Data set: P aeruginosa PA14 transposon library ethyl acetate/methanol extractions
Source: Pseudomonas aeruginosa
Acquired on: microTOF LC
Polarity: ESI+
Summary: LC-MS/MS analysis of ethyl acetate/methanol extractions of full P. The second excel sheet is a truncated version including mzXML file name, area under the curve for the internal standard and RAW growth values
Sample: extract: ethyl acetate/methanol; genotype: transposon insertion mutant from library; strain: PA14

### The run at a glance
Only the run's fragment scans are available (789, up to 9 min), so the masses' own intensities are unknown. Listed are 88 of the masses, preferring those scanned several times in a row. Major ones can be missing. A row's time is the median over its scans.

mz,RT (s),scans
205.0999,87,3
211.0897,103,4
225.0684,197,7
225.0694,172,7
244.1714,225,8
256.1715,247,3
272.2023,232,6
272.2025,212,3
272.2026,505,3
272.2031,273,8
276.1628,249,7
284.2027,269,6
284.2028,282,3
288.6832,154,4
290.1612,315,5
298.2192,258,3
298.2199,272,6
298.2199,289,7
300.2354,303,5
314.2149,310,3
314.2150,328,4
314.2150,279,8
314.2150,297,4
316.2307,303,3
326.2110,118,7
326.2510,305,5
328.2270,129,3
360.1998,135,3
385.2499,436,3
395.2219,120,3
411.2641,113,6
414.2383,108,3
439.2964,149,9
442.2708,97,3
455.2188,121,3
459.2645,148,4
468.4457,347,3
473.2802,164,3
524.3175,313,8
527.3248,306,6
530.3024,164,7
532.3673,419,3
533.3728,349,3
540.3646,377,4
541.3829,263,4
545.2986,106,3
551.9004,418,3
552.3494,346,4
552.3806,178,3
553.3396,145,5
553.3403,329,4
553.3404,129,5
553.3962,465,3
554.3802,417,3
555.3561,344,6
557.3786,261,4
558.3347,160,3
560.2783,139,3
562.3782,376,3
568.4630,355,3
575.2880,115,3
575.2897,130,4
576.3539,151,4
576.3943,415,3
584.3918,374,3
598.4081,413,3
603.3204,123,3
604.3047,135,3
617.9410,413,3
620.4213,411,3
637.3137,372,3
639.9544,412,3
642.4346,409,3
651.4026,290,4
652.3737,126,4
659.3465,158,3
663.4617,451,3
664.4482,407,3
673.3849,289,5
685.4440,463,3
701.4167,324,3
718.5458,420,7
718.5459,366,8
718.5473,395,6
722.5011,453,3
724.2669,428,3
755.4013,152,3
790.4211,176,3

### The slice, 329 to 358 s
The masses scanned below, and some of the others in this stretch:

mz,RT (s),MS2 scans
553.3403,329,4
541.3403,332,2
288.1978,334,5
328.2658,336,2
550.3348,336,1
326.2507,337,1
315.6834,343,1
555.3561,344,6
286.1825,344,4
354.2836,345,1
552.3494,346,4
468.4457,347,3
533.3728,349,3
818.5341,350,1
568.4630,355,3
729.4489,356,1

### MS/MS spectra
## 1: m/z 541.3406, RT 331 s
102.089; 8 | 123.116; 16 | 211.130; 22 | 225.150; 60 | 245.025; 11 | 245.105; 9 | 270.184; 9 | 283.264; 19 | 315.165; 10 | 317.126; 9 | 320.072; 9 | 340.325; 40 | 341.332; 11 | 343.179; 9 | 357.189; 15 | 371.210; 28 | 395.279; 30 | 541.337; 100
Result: Likely formula C27H50O9 ([M+Na]+, ion C27H50NaO9+). This scan alone may not settle the call. (p = 0.89).
Possible structures for C27H50O9 [M+Na]+ (probability):
  CCCCCCCCC(CC(=O)OC(CCCCCCC)CC(=O)O)OC1OC(C)C(O)C(O)C1O (0.05)
  CCCCCCCCC(CC(=O)O)OC(=O)CC(CCCCCCC)OC1OC(C)C(O)C(O)C1O (in silico) (0.05)
  something else (0.90)
Peak assignments:
  211.130 = C10H20NaO3+
  225.150 = C13H21O3+
  283.264 = C18H35O2+
  315.165 = C12H27O9+
  317.126 = C14H21O8+
  371.210 = C19H31O7+
  541.337 = C27H50NaO9+ (precursor)

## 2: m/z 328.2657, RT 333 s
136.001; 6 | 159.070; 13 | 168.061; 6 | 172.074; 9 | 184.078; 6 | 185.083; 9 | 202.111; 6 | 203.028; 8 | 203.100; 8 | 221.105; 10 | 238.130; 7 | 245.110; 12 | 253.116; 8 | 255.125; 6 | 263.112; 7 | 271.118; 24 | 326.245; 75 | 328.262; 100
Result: Tentative composition C22H34NO+. This scan alone may not settle the call.

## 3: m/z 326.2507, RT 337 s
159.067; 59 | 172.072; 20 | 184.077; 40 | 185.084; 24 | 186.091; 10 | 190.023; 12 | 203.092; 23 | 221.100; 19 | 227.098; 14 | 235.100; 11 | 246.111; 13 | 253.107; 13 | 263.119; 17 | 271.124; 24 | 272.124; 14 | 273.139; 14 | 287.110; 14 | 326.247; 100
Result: Tentative composition C22H32NO+. This scan alone may not settle the call.

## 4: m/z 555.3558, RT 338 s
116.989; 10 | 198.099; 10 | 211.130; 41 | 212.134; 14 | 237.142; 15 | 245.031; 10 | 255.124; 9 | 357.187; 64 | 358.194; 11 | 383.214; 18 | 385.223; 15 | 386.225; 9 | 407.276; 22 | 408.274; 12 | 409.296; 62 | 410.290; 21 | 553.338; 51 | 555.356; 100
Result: Likely formula C28H52O9 ([M+Na]+, ion C28H52NaO9+). This scan alone may not settle the call. (p = 0.78).
Possible structures for C28H52O9 [M+Na]+ (probability):
  CCCCCCCCCC(CC(=O)O)OC(=O)CC(CCCCCCC)OC1OC(C)C(O)C(O)C1O (0.30)
  CCCCCCCCCC(CC(=O)OC(CCCCCCC)CC(=O)O)OC1OC(C)C(O)C(O)C1O (0.10)
  something else (0.60)
Peak assignments:
  211.130 = C10H20NaO3+
  255.124 = C13H19O5+
  407.276 = C22H40NaO5+
  555.356 = C28H52NaO9+ (precursor)

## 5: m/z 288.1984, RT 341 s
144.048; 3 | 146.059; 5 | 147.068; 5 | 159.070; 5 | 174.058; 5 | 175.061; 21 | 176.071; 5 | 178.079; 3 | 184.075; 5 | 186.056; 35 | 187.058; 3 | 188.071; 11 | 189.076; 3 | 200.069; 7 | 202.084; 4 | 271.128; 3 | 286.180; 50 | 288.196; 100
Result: Likely calcium adduct ion: CaC17H30N+. (p = 0.56)

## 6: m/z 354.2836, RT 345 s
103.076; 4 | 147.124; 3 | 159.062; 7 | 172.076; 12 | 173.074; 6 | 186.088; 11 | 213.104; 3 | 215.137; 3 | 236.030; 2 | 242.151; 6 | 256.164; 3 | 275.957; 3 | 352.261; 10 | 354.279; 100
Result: Tentative composition C24H36NO+. This scan alone may not settle the call.

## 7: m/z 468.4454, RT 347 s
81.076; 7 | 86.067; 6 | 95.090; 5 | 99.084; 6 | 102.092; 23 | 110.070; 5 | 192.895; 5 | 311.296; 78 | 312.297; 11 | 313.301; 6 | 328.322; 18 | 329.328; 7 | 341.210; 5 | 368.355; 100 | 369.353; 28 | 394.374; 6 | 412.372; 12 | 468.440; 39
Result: Tentative composition C29H58NO3+. This scan alone may not settle the call. (p = 0.67).
Peak assignments:
  102.092 = C5H12NO+
  311.296 = C20H39O2+
  328.322 = C20H42NO2+
  368.355 = C23H46NO2+
  369.353 = C27H45+
  468.440 = C29H58NO3+ (precursor)

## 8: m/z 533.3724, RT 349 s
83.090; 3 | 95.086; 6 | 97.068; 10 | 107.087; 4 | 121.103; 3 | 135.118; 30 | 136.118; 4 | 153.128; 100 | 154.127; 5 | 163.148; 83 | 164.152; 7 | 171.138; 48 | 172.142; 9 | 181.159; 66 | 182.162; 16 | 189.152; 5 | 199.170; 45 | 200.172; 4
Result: [M+H]+ of C28H52O9; a weak lead is CCCCCCCCCC(CC(=O)OC(CCCCCCC)CC(=O)O)OC1OC(C)C(O)C(O)C1O or something close to it. (p = 0.52).
Possible structures for C28H52O9 [M+H]+ (probability):
  CCCCCCCCCC(CC(=O)OC(CCCCCCC)CC(=O)O)OC1OC(C)C(O)C(O)C1O (0.26)
  CCCCCCCCCC(CC(=O)O)OC(=O)CC(CCCCCCC)OC1OC(C)C(O)C(O)C1O (0.18)
  something else (0.56)
Peak assignments:
  95.086 = C7H11+
  107.087 = C8H11+
  135.118 = C10H15+
  153.128 = C10H17O+
  163.148 = C12H19+
  171.138 = C10H19O2+
  181.159 = C12H21O+
  199.170 = C12H23O2+

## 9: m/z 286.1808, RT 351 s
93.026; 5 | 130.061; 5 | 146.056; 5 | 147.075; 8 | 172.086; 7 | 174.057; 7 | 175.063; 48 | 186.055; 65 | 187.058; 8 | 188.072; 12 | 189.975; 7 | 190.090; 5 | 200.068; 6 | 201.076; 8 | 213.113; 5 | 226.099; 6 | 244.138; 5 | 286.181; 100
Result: Likely formula C18H23NO2 ([M+H]+, ion C18H24NO2+). This scan alone may not settle the call. (p = 0.90).
Possible structures for C18H23NO2 [M+H]+ (probability):
  1-hydroxy-2-(non-1-en-1-yl)quinolin-4-one, CCCCCCCC=Cc1cc(=O)c2ccccc2n1O (0.28)
  CCCCCCCC=Cc1[nH]c2ccccc2c(=O)c1O (in silico) (0.10)
  something else (0.62)
Peak assignments:
  174.057 = C10H8NO2+
  186.055 = C11H8NO2+
  188.072 = C11H10NO2+ (loss of C7H14)
  200.068 = C12H10NO2+ (loss of C6H14)
  286.181 = C18H24NO2+ (precursor)

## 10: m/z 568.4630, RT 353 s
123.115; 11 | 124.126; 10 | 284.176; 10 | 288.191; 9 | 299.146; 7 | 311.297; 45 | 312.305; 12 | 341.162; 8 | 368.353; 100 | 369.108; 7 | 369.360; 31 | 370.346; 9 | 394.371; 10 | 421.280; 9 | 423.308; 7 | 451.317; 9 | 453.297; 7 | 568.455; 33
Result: Tentative composition C33H62NO6+. This scan alone may not settle the call. (p = 0.72).
Possible structures for C33H61NO6 [M+H]+ (probability):
  CCCCCCCCCCCCCCCCCC(=O)OCCN1C(C)(C)CC(OC(=O)CCC(=O)O)CC1(C)C (in silico) (0.13)
  something else (0.87)
Peak assignments:
  123.115 = C9H15+
  311.297 = C20H39O2+
  368.353 = C23H46NO2+
  394.371 = C25H48NO2+
  423.308 = C25H43O5+
  568.455 = C33H62NO6+ (precursor)

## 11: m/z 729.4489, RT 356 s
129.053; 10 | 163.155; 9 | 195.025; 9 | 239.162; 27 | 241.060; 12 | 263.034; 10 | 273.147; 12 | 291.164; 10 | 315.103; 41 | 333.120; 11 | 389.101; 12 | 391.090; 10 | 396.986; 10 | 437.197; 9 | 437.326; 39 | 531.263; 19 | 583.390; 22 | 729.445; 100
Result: Likely formula C36H66O13 ([M+Na]+, ion C36H66NaO13+). This scan alone may not settle the call. (p = 0.73).
Possible structures for C36H66O13 [M+Na]+ (probability):
  CCCCCCCCCCCC(CC(=O)OC(CCCCCCC)CC(=O)O)OC1OC(C)C(O)C(O)C1OC1OC(C)C(O)C(O)C1O (in silico) (0.14)
  something else (0.86)
Peak assignments:
  333.120 = C14H21O9+
  583.390 = C32H55O9+
  729.445 = C36H66NaO13+ (precursor)

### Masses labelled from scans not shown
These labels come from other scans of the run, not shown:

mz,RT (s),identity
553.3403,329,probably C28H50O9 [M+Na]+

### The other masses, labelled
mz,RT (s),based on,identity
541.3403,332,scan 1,probably C27H50O9 [M+Na]+
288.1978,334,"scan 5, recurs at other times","probably a calcium adduct ion (perhaps background, or a peak's tail)"
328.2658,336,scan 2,tentatively C22H34NO+
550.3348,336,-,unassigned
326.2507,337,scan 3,tentatively C22H32NO+
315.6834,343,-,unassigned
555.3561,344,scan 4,probably C28H52O9 [M+Na]+
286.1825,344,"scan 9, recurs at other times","probably C18H23NO2 [M+H]+ (perhaps background, or a peak's tail)"
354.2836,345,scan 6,tentatively C24H36NO+
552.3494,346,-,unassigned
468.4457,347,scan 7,tentatively C29H58NO3+
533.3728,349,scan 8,"tentatively CCCCCCCCCC(CC(=O)OC(CCCCCCC)CC(=O)O)OC1OC(C)C(O)C(O)C1O or an isomer, C28H52O9 [M+H]+"
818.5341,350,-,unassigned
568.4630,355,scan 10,tentatively C33H62NO6+
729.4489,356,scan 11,probably C36H66O13 [M+Na]+